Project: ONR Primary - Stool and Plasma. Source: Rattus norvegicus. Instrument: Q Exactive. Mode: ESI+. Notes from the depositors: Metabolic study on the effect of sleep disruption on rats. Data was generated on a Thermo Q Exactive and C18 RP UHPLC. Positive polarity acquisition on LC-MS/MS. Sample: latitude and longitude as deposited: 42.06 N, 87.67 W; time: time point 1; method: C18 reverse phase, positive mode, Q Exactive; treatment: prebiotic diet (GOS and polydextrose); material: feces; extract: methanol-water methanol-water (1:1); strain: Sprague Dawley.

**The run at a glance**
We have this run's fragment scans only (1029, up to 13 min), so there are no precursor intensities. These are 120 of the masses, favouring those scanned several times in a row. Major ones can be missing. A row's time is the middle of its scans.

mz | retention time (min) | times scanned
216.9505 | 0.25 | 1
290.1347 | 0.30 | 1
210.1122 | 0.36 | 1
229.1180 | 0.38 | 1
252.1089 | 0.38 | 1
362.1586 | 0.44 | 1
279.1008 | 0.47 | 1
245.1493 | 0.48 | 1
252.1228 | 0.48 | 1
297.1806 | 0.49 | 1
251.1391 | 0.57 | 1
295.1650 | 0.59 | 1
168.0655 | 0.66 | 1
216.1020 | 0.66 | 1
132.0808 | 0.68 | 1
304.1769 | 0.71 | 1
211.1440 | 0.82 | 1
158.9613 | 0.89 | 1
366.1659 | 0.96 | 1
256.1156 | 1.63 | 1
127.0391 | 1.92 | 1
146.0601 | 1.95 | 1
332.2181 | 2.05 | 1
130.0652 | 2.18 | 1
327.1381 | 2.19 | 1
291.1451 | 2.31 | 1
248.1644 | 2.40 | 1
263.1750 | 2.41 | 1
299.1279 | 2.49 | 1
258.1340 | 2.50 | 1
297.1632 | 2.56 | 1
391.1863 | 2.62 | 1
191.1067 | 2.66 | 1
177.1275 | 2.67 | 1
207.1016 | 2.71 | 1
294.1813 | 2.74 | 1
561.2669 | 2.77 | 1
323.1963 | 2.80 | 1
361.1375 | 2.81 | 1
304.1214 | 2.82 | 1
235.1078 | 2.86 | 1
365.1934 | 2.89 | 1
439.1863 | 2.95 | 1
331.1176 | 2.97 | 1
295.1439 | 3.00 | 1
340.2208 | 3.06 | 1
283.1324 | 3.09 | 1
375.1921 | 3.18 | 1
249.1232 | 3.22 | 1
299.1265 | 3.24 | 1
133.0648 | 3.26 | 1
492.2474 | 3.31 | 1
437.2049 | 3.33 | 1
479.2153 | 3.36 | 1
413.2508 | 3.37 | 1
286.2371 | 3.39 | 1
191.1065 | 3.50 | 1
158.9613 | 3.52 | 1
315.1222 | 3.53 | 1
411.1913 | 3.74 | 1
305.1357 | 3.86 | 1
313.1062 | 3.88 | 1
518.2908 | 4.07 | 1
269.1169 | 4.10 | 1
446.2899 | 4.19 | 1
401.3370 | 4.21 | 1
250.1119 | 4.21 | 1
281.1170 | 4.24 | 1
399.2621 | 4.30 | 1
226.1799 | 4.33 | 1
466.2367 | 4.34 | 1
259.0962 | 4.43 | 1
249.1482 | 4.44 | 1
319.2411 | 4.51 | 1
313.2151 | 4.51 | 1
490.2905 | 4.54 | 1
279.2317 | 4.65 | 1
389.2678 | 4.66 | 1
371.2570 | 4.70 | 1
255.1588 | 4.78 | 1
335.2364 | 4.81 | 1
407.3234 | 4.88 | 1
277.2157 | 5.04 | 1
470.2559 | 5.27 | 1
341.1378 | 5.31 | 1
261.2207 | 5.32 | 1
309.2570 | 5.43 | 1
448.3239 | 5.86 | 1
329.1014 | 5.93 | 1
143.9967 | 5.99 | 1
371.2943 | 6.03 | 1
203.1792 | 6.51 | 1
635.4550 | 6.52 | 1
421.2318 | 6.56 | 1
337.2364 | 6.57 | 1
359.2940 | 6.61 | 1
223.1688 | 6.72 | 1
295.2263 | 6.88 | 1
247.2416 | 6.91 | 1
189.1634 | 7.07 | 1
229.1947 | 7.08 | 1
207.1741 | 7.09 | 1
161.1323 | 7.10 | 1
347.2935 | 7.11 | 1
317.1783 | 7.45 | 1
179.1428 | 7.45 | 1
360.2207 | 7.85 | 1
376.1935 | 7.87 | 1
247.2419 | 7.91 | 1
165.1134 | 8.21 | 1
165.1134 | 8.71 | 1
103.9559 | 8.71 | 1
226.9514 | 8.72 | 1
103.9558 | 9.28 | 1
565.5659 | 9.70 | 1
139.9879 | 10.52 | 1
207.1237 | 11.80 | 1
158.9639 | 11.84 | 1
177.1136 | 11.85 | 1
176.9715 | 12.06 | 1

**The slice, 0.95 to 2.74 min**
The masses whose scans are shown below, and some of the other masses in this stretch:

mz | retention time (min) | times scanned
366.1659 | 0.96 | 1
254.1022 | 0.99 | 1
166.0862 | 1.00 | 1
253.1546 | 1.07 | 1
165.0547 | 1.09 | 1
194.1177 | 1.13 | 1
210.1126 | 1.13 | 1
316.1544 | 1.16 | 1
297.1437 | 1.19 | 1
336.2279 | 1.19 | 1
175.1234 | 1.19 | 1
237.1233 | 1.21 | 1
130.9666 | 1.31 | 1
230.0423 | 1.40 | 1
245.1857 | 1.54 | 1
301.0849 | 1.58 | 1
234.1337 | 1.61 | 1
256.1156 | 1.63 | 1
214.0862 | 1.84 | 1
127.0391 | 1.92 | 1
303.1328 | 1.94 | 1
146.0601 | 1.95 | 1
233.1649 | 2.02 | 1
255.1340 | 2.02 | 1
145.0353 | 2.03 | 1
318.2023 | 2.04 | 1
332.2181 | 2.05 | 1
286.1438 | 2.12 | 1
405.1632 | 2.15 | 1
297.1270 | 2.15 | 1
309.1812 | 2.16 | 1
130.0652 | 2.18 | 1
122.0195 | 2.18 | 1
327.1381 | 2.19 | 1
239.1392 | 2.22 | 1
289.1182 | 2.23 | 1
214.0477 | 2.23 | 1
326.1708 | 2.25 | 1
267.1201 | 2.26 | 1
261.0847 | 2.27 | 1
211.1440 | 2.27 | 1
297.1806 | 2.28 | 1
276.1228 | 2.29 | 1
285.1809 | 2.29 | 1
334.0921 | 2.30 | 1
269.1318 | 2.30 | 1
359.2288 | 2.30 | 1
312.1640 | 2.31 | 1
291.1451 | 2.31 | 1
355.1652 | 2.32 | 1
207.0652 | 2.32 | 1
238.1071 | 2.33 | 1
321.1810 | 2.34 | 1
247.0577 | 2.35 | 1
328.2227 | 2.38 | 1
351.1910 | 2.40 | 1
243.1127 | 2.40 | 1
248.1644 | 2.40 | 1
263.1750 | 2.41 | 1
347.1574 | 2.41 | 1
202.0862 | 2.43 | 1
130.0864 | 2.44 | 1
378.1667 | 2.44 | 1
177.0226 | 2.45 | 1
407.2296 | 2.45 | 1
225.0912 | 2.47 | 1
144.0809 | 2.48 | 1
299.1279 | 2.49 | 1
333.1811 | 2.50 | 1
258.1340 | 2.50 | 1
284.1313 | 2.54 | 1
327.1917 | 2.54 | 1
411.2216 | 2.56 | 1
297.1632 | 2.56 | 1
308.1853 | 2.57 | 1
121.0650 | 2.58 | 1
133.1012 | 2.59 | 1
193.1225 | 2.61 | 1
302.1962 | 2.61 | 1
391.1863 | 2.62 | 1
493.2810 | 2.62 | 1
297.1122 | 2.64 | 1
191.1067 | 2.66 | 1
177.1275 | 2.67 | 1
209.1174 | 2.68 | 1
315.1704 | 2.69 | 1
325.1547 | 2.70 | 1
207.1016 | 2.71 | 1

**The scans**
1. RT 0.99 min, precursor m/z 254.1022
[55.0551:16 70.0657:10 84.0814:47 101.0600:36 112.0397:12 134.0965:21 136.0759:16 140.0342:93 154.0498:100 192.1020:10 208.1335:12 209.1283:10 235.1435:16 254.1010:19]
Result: Ion formula C12H16NO5+; adduct and structure open.
Peak formulas, by exact mass:
  254.1010 C12H16NO5+ precursor
  192.1020 C11H14NO2+ (loss of CH2O3)
  154.0498 C7H8NO3+
  140.0342 C6H6NO3+
  136.0759 C8H10NO+
  134.0965 C9H12N+
  112.0397 C5H6NO2+
  101.0600 C5H9O2+
  84.0814 C5H10N+
  70.0657 C4H8N+
  55.0551 C4H7+

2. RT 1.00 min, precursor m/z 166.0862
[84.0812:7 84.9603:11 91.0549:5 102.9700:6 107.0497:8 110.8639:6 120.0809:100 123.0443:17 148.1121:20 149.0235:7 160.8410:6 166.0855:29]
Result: Ion C9H12NO2+, likely [M+H]+ of C9H11NO2; structure open.
Peak formulas, by exact mass:
  166.0855 C9H12NO2+ precursor
  123.0443 C7H7O2+ (loss of C2H5N)
  120.0809 C8H10N+ (loss of CH2O2)
  107.0497 C7H7O+ (loss of C2H5NO)
  91.0549 C7H7+ (loss of C2H5NO2)
  84.0812 C5H10N+ (loss of C4H2O2)
Ranked candidates for C9H11NO2 [M+H]+:
  Phenylalanine, NC(Cc1ccccc1)C(=O)O (47%)
  other (53%)

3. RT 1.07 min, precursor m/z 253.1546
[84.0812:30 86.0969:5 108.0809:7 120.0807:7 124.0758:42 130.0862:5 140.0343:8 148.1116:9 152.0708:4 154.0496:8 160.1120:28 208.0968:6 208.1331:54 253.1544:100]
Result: Ion formula probably C13H21N2O3+.
Peak formulas, by exact mass:
  253.1544 C13H21N2O3+ precursor
  208.1331 C12H18NO2+ (loss of CH3NO)
  208.0968 C11H14NO3+ (loss of C2H7N)
  160.1120 C11H14N+ (loss of C2H7NO3)
  154.0496 C7H8NO3+ (loss of C6H13N)
  152.0708 C8H10NO2+
  148.1116 C10H14N+
  140.0343 C6H6NO3+
  130.0862 C6H12NO2+
  124.0758 C7H10NO+
  120.0807 C8H10N+
  108.0809 C7H10N+
  86.0969 C5H12N+
  84.0812 C5H10N+

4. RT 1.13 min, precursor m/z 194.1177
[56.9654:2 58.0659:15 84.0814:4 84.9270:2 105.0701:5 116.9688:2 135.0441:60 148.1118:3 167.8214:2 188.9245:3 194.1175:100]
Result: Ion formula C11H16NO2+; adduct and structure open.
Peak formulas, by exact mass:
  194.1175 C11H16NO2+ precursor
  148.1118 C10H14N+ (loss of CH2O2)
  135.0441 C8H7O2+ (loss of C3H9N)
  105.0701 C8H9+ (loss of C3H7NO2)
  84.0814 C5H10N+
  58.0659 C3H8N+
Ranked candidates:
  (3-carboxyphenyl)methyl-trimethylazanium, C[N+](C)(C)Cc1cccc(C(=O)O)c1 as [M]+ (19%)
  (4-carboxyphenyl)methyl-trimethylazanium, C[N+](C)(C)Cc1ccc(C(=O)O)cc1 as [M]+ (19%)
  1,3-Benzodioxolylbutanamine, CCC(N)Cc1ccc2c(c1)OCO2 as [M+H]+ (5%)
  other (57%)

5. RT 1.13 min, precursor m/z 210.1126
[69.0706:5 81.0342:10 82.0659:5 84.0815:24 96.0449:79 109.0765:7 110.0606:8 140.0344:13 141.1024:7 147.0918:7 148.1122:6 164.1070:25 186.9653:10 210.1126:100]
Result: Ion formula C11H16NO3+; adduct and structure open.
Peak formulas, by exact mass:
  210.1126 C11H16NO3+ precursor
  164.1070 C10H14NO+ (loss of CH2O2)
  148.1122 C10H14N+ (loss of CH2O3)
  140.0344 C6H6NO3+ (loss of C5H10)
  110.0606 C6H8NO+
  96.0449 C5H6NO+
  84.0815 C5H10N+
  82.0659 C5H8N+
  81.0342 C5H5O+
  69.0706 C5H9+

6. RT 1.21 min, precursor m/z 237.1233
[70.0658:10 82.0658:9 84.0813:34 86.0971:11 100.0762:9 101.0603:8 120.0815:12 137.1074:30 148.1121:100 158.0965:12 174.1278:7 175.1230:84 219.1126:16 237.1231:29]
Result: Ion C12H17N2O3+, likely [M+H]+ of C12H16N2O3; structure open.
Peak formulas, by exact mass:
  237.1231 C12H17N2O3+ precursor
  219.1126 C12H15N2O2+ (loss of H2O)
  175.1230 C11H15N2+ (loss of CH2O3)
  158.0965 C11H12N+ (loss of CH5NO3)
  148.1121 C10H14N+ (loss of C2H3NO3)
  137.1074 C8H13N2+
  120.0815 C8H10N+
  101.0603 C5H9O2+
  100.0762 C5H10NO+
  86.0971 C5H12N+
  84.0813 C5H10N+
  82.0658 C5H8N+
  70.0658 C4H8N+

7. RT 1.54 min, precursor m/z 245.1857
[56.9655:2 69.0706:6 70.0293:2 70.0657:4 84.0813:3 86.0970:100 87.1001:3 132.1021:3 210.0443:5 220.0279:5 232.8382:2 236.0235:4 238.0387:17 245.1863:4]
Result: Ion C12H25N2O3+, likely [M+H]+ of C12H24N2O3; structure open. Likely class: Carboxylic acids and derivatives.
Peak formulas, by exact mass:
  245.1863 C12H25N2O3+ precursor
  86.0970 C5H12N+
  69.0706 C5H9+
Ranked candidates for C12H24N2O3 [M+H]+:
  Isoleucylisoleucine, CCC(C)C(N)C(=O)NC(C(=O)O)C(C)CC (8%)
  H-Leu-Ile-OH, CCC(C)C(NC(=O)C(N)CC(C)C)C(=O)O (5%)
  Leucylleucine, CC(C)CC(N)C(=O)NC(CC(C)C)C(=O)O (5%)
  H-Ile-Leu-OH, CCC(C)C(N)C(=O)NC(CC(C)C)C(=O)O (4%)
  other (78%)

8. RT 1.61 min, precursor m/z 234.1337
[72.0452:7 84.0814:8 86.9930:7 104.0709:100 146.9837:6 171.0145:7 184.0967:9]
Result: Tentatively Methyl pantothenate, COC(=O)CCNC(=O)C(O)C(C)(C)CO (C10H19NO5, [M+H]+). Likely class: Carboxylic acids and derivatives.
Peak formulas, by exact mass:
  184.0967 C9H14NO3+
  104.0709 C4H10NO2+
  84.0814 C5H10N+
  72.0452 C3H6NO+
Ranked candidates for C10H19NO5 [M+H]+:
  Methyl pantothenate, COC(=O)CCNC(=O)C(O)C(C)(C)CO (64%)
  CC(CC(=O)O)NC(=O)C(O)C(C)(C)CO (6%)
  other (30%)

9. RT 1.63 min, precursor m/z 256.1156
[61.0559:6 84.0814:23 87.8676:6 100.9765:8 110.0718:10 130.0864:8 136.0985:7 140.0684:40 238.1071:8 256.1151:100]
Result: Appears at about the same time as scan 8, and the two masses fit one molecule, C10H19NO5, as [M+H]+ there and [M+Na]+ here. So this ion is probably C10H19NNaO5+.
Peak formulas, by exact mass:
  256.1151 C10H19NNaO5+ precursor
  140.0684 C5H11NNaO2+
  130.0864 C6H12NO2+
  84.0814 C5H10N+

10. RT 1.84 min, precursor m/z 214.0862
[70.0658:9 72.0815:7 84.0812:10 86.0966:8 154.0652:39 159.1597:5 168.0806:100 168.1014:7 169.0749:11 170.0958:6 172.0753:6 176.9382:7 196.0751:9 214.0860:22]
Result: Ion C13H12NO2+, likely [M+H]+ of C13H11NO2; structure open.
Peak formulas, by exact mass:
  214.0860 C13H12NO2+ precursor
  196.0751 C13H10NO+ (loss of H2O)
  172.0753 C11H10NO+ (loss of C2H2O)
  170.0958 C12H12N+ (loss of CO2)
  168.0806 C12H10N+ (loss of CH2O2)
  154.0652 C11H8N+ (loss of C2H4O2)

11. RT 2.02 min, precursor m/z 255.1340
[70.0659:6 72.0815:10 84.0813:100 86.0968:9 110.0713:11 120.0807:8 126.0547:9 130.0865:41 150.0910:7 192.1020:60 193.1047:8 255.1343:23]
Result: Ion C12H19N2O4+, likely [M+H]+ of C12H18N2O4; structure open. Likely class: Carboxylic acids and derivatives.
Peak formulas, by exact mass:
  255.1343 C12H19N2O4+ precursor
  192.1020 C11H14NO2+ (loss of CH5NO2)
  150.0910 C9H12NO+
  130.0865 C6H12NO2+
  126.0547 C6H8NO2+
  120.0807 C8H10N+
  86.0968 C5H12N+
  84.0813 C5H10N+
  72.0815 C4H10N+
  70.0659 C4H8N+
Ranked candidates for C12H18N2O4 [M+H]+:
  Pyridosine, Cc1cc(=O)c(O)cn1CCCCC(N)C(=O)O (27%)
  6-(2-acetyl-3-hydroxypyrrol-1-yl)-2-aminohexanoic acid, CC(=O)c1c(O)ccn1CCCCC(N)C(=O)O (3%)
  other (70%)

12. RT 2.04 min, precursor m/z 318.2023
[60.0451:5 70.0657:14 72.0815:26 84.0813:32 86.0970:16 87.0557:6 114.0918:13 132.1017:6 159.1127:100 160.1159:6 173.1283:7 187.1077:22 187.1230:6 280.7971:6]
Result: Ion C14H28N3O5+, likely [M+H]+ of C14H27N3O5; structure open. Likely class: Carboxylic acids and derivatives.
Peak formulas, by exact mass:
  187.1230 C12H15N2+
  187.1077 C8H15N2O3+
  173.1283 C8H17N2O2+
  159.1127 C7H15N2O2+
  132.1017 C6H14NO2+
  114.0918 C6H12NO+
  87.0557 C3H7N2O+
  86.0970 C5H12N+
  84.0813 C5H10N+
  72.0815 C4H10N+
  70.0657 C4H8N+
  60.0451 C2H6NO+
Ranked candidates for C14H27N3O5 [M+H]+:
  Ser-Val-Leu, CC(C)CC(NC(=O)C(NC(=O)C(N)CO)C(C)C)C(=O)O (15%)
  Ser-Val-Ile, CCC(C)C(NC(=O)C(NC(=O)C(N)CO)C(C)C)C(=O)O (12%)
  other (73%)

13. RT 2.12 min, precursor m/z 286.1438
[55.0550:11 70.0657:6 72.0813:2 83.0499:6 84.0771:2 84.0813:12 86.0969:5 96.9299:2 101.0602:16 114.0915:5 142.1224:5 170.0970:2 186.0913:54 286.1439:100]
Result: Ion formula C17H20NO3+; adduct and structure open.
Peak formulas, by exact mass:
  286.1439 C17H20NO3+ precursor
  186.0913 C12H12NO+
  114.0915 C6H12NO+
  101.0602 C5H9O2+
  86.0969 C5H12N+
  84.0813 C5H10N+
  83.0499 C5H7O+
  72.0813 C4H10N+
  70.0657 C4H8N+
  55.0550 C4H7+

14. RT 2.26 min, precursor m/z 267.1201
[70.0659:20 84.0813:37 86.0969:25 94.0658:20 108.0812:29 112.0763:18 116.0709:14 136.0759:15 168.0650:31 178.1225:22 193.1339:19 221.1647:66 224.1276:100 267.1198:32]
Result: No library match. Formula: undetermined. Small ions: 136.0759 C8H10NO+, 116.0709 C5H10NO2+, 108.0812 C7H10N+, 86.0969 C5H12N+, 70.0659 C4H8N+.

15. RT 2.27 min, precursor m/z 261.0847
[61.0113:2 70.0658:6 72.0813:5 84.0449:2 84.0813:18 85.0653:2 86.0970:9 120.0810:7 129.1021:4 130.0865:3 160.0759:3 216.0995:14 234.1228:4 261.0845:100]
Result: Ion formula probably C11H14N2NaO4+. This ion alone may not settle the call.
Peak formulas, by exact mass:
  261.0845 C11H14N2NaO4+ precursor
  160.0759 C10H10NO+
  130.0865 C6H12NO2+
  120.0810 C8H10N+
  86.0970 C5H12N+
  85.0653 C5H9O+
  84.0813 C5H10N+
  84.0449 C4H6NO+
  72.0813 C4H10N+
  70.0658 C4H8N+

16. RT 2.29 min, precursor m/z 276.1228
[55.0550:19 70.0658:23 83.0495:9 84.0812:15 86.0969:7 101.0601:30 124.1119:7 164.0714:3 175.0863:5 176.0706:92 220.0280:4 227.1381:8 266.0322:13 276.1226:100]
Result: Ion formula probably C15H18NO4+.
Peak formulas, by exact mass:
  276.1226 C15H18NO4+ precursor
  176.0706 C10H10NO2+
  124.1119 C8H14N+
  101.0601 C5H9O2+
  86.0969 C5H12N+
  84.0812 C5H10N+
  83.0495 C5H7O+
  70.0658 C4H8N+
  55.0550 C4H7+

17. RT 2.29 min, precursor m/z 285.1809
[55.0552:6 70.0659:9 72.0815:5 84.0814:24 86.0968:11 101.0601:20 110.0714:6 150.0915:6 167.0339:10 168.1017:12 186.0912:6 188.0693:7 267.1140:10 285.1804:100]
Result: Ion formula probably C14H25N2O4+. This ion alone may not settle the call.
Peak formulas, by exact mass:
  285.1804 C14H25N2O4+ precursor
  186.0912 C12H12NO+
  168.1017 C9H14NO2+
  150.0915 C9H12NO+
  101.0601 C5H9O2+
  86.0968 C5H12N+
  84.0814 C5H10N+
  72.0815 C4H10N+
  70.0659 C4H8N+
  55.0552 C4H7+

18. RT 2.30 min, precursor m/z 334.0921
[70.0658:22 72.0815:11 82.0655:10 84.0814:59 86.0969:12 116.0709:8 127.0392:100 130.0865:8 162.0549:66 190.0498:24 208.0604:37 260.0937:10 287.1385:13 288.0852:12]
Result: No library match. Formula: undetermined. Small ions: 130.0865 C6H12NO2+, 127.0392 C6H7O3+, 116.0709 C5H10NO2+, 86.0969 C5H12N+, 84.0814 C5H10N+, 82.0655 C5H8N+, 72.0815 C4H10N+, 70.0658 C4H8N+.

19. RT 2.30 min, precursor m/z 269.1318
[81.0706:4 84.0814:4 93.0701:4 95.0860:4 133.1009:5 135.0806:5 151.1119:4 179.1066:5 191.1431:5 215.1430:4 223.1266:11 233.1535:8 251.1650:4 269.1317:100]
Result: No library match. Formula: undetermined. Mass differences fit CH2O2 to 223.1266. Small ions: 151.1119 C10H15O+, 135.0806 C9H11O+, 133.1009 C10H13+, 95.0860 C7H11+, 93.0701 C7H9+, 84.0814 C5H10N+, 81.0706 C6H9+.

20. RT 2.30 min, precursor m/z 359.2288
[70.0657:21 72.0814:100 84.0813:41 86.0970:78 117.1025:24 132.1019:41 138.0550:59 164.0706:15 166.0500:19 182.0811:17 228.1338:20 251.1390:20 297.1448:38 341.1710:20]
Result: Ion C16H31N4O5+, likely [M+H]+ of C16H30N4O5; structure open. This scan alone may not settle the call.
Peak formulas, by exact mass:
  251.1390 C13H19N2O3+
  228.1338 C10H18N3O3+
  182.0811 C9H12NO3+
  166.0500 C8H8NO3+
  164.0706 C9H10NO2+
  138.0550 C7H8NO2+
  132.1019 C6H14NO2+
  117.1025 C5H13N2O+
  86.0970 C5H12N+
  84.0813 C5H10N+
  72.0814 C4H10N+
  70.0657 C4H8N+
Ranked candidates for C16H30N4O5 [M+H]+:
  Val-Gln-Ile, CCC(C)C(NC(=O)C(CCC(N)=O)NC(=O)C(N)C(C)C)C(=O)O (14%)
  Val-Gln-Leu, CC(C)CC(NC(=O)C(CCC(N)=O)NC(=O)C(N)C(C)C)C(=O)O (11%)
  other (75%)

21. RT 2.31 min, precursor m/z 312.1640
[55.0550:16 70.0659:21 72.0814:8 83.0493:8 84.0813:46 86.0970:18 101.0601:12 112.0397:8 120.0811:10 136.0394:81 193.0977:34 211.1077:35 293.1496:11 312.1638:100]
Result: Ion formula probably C16H26NO3S+.
Peak formulas, by exact mass:
  312.1638 C16H26NO3S+ precursor
  136.0394 C7H6NO2+
  120.0811 C8H10N+
  112.0397 C5H6NO2+
  101.0601 C5H9O2+
  86.0970 C5H12N+
  84.0813 C5H10N+
  83.0493 C5H7O+
  72.0814 C4H10N+
  70.0659 C4H8N+
  55.0550 C4H7+

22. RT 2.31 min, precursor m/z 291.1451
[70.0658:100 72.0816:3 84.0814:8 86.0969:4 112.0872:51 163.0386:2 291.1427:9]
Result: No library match. Tentative formulas, best first: C14H19N4O3+, score 0.88. Top candidate: [M+H]+ of C14H18N4O3. Assuming C14H19N4O3+: fragments: 112.0872 C5H10N3+, 84.0814 C5H10N+, 70.0658 C4H8N+.

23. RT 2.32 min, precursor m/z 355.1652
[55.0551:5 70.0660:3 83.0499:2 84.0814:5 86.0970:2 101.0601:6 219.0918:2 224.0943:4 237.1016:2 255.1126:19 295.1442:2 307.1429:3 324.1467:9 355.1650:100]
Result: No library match. Tentative formulas, best first: C20H23N2O4+, score 0.87. Top candidate: [M+H]+ of C20H22N2O4. Assuming C20H23N2O4+: fragments: 295.1442 C18H19N2O2+, 255.1126 C15H15N2O2+, 237.1016 C15H13N2O+, 219.0918 C15H11N2+, 101.0601 C5H9O2+, 86.0970 C5H12N+, 84.0814 C5H10N+, 83.0499 C5H7O+, 70.0660 C4H8N+, 55.0551 C4H7+.

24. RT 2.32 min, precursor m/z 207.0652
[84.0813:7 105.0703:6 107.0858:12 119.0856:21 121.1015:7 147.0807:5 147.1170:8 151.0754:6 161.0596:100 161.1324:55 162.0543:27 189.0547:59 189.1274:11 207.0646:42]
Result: Ion C11H11O4+, likely [M+H]+ of C11H10O4; structure open.
Peak formulas, by exact mass:
  207.0646 C11H11O4+ precursor
  189.0547 C11H9O3+ (loss of H2O)
  161.0596 C10H9O2+ (loss of CH2O2)
  151.0754 C9H11O2+ (loss of C2O2)
  119.0856 C9H11+ (loss of C2O4)
  107.0858 C8H11+ (loss of C3O4)
  105.0703 C8H9+

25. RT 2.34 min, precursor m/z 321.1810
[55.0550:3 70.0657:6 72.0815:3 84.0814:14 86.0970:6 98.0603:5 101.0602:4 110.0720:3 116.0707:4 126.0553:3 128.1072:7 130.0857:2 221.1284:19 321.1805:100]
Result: Ion formula probably C17H25N2O4+. This scan alone may not settle the call.
Peak formulas, by exact mass:
  321.1805 C17H25N2O4+ precursor
  221.1284 C12H17N2O2+
  130.0857 C6H12NO2+
  128.1072 C7H14NO+
  126.0553 C6H8NO2+
  116.0707 C5H10NO2+
  101.0602 C5H9O2+
  98.0603 C5H8NO+
  86.0970 C5H12N+
  84.0814 C5H10N+
  72.0815 C4H10N+
  70.0657 C4H8N+
  55.0550 C4H7+

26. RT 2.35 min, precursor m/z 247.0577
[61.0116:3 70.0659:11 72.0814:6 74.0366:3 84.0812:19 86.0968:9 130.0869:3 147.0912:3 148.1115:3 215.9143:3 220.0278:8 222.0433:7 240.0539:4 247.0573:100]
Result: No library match. Formula: undetermined. Small ions: 86.0968 C5H12N+, 84.0812 C5H10N+.

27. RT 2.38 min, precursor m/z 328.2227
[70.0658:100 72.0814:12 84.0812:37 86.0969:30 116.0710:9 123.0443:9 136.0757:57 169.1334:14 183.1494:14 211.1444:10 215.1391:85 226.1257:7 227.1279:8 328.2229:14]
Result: [M+H]+ of C16H29N3O4; a weak lead is Ile-Pro-Val, CCC(C)C(N)C(=O)N1CCCC1C(=O)NC(C(=O)O)C(C)C or something close to it.
Peak formulas, by exact mass:
  328.2229 C16H30N3O4+ precursor
  227.1279 C12H19O4+
  215.1391 C10H19N2O3+
  211.1444 C11H19N2O2+
  183.1494 C10H19N2O+
  169.1334 C9H17N2O+
  136.0757 C8H10NO+
  123.0443 C7H7O2+
  116.0710 C5H10NO2+
  86.0969 C5H12N+
  84.0812 C5H10N+
  72.0814 C4H10N+
  70.0658 C4H8N+

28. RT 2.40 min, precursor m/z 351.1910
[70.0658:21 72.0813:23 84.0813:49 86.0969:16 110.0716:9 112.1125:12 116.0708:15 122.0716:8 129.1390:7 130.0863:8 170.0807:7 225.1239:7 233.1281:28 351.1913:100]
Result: Ion formula probably C18H27N2O5+.
Peak formulas, by exact mass:
  351.1913 C18H27N2O5+ precursor
  233.1281 C13H17N2O2+
  225.1239 C11H17N2O3+
  170.0807 C8H12NO3+
  130.0863 C6H12NO2+
  129.1390 C7H17N2+
  116.0708 C5H10NO2+
  112.1125 C7H14N+
  86.0969 C5H12N+
  84.0813 C5H10N+
  72.0813 C4H10N+
  70.0658 C4H8N+

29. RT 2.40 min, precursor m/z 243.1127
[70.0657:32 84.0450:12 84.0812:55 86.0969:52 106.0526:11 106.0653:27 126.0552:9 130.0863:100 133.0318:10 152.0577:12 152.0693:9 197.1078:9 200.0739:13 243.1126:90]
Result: Ion formula C14H15N2O2+; adduct and structure open.

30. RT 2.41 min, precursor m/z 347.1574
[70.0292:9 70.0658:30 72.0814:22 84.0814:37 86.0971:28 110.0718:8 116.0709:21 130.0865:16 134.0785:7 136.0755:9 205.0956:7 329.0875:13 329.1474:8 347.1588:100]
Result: Ion formula C16H24N2NaO5+; adduct and structure open. This ion alone may not settle the call.
Peak formulas, by exact mass:
  347.1588 C16H24N2NaO5+ precursor
  329.1474 C16H22N2NaO4+ (loss of H2O)
  205.0956 C9H14N2NaO2+
  136.0755 C8H10NO+
  130.0865 C6H12NO2+
  116.0709 C5H10NO2+
  86.0971 C5H12N+
  84.0814 C5H10N+
  72.0814 C4H10N+
  70.0658 C4H8N+
  70.0292 C3H4NO+

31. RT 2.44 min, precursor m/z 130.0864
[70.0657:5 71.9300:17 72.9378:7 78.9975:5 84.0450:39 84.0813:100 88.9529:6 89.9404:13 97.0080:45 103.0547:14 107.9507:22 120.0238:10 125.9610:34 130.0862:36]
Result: Ion formula C6H12NO2+; adduct and structure open.

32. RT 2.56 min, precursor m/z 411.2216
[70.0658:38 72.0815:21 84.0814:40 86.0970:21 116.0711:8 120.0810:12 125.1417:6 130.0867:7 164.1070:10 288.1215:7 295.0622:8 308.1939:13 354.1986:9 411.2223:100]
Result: Ion C17H32N4NaO6+, likely [M+Na]+ of C17H32N4O6; structure open. Likely class: Polypeptides. This ion alone may not settle the call.
Peak formulas, by exact mass:
  411.2223 C17H32N4NaO6+ precursor
  308.1939 C14H27N3NaO3+
  164.1070 C10H14NO+
  130.0867 C6H12NO2+
  120.0810 C8H10N+
  116.0711 C5H10NO2+
  86.0970 C5H12N+
  84.0814 C5H10N+
  72.0815 C4H10N+
  70.0658 C4H8N+

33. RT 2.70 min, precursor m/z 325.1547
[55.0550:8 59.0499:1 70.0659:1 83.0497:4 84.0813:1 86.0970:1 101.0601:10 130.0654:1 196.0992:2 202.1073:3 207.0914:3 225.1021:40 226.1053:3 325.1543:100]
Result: Formula C19H20N2O3 ([M+H]+), rings plus double bonds: 11. No structure assigned.
Peak formulas, by exact mass:
  325.1543 C19H21N2O3+ precursor
  225.1021 C14H13N2O+
  207.0914 C14H11N2+
  101.0601 C5H9O2+
  83.0497 C5H7O+
  55.0550 C4H7+

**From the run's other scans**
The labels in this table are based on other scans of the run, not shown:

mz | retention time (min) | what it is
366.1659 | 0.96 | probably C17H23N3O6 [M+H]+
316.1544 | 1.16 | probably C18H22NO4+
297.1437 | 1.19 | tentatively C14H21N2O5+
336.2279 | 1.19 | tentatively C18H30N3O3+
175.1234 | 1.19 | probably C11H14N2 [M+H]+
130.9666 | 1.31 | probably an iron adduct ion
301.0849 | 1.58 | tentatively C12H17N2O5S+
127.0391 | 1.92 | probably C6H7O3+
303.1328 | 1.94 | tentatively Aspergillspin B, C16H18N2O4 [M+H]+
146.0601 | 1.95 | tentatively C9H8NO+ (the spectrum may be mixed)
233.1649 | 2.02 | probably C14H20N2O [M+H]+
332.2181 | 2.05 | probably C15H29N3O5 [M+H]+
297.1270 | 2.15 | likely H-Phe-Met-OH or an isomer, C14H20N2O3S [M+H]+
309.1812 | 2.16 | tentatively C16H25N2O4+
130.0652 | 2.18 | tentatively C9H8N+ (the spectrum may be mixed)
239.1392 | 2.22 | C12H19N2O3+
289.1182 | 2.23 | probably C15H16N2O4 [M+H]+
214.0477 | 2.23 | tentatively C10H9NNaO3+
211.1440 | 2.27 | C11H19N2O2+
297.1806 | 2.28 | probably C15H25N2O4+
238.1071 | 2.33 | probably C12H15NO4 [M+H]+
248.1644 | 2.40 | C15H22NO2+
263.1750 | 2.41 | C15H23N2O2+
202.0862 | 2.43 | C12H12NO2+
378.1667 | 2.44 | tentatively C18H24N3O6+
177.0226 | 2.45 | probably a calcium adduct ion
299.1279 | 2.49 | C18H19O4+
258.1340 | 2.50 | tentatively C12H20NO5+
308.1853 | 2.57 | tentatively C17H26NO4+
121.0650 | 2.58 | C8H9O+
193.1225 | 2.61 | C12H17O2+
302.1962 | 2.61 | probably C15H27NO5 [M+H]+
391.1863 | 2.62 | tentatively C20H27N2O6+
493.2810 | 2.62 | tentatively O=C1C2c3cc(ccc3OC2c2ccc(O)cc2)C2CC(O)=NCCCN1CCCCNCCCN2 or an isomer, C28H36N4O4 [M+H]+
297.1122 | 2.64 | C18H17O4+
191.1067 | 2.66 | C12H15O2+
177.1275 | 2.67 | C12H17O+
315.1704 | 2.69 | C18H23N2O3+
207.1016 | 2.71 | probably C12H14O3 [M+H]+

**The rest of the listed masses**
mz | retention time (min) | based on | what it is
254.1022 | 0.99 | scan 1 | C12H16NO5+
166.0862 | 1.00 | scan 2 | probably C9H11NO2 [M+H]+
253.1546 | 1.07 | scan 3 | tentatively C13H21N2O3+
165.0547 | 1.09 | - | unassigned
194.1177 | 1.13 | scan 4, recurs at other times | C11H16NO2+ (perhaps background, or a peak's tail)
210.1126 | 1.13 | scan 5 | C11H16NO3+
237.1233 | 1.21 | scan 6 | probably C12H16N2O3 [M+H]+
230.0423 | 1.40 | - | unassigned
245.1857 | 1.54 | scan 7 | probably C12H24N2O3 [M+H]+
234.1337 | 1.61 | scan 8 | tentatively Methyl pantothenate, C10H19NO5 [M+H]+
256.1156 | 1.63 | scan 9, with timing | probably [M+Na]+ of the molecule that gives 234.1337 (tentatively Methyl pantothenate)
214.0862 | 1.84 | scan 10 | probably C13H11NO2 [M+H]+
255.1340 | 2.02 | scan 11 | probably C12H18N2O4 [M+H]+
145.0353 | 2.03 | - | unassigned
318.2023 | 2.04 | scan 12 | probably C14H27N3O5 [M+H]+
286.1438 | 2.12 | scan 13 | C17H20NO3+
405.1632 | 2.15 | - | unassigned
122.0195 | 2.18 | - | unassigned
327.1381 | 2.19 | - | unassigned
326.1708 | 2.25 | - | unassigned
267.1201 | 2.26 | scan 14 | unassigned
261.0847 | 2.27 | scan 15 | tentatively C11H14N2NaO4+
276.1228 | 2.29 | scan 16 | tentatively C15H18NO4+
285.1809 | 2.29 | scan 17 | tentatively C14H25N2O4+
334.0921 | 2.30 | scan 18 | unassigned
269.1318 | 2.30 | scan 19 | unassigned
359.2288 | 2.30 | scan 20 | probably C16H30N4O5 [M+H]+
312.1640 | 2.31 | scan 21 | tentatively C16H26NO3S+
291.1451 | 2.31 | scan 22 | unassigned
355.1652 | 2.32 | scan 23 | unassigned
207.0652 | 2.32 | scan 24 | probably C11H10O4 [M+H]+
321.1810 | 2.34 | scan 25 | tentatively C17H25N2O4+
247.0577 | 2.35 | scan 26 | unassigned
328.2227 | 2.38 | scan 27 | tentatively Ile-Pro-Val or an isomer, C16H29N3O4 [M+H]+
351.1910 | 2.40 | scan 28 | tentatively C18H27N2O5+
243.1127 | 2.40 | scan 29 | probably C14H15N2O2+
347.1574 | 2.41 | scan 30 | probably C16H24N2NaO5+
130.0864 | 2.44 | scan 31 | probably C6H12NO2+
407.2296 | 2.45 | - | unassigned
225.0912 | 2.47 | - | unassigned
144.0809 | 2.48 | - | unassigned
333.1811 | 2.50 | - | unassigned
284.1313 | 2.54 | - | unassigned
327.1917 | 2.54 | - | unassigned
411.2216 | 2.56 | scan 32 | probably C17H32N4O6 [M+Na]+
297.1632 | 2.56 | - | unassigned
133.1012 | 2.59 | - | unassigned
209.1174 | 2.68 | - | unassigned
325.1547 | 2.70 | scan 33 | probably C19H20N2O3 [M+H]+

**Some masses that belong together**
- At 1.61 min, 2 masses probably come from one molecule, tentatively Methyl pantothenate (C10H19NO5): 234.1337 [M+H]+ and 256.1156 [M+Na]+.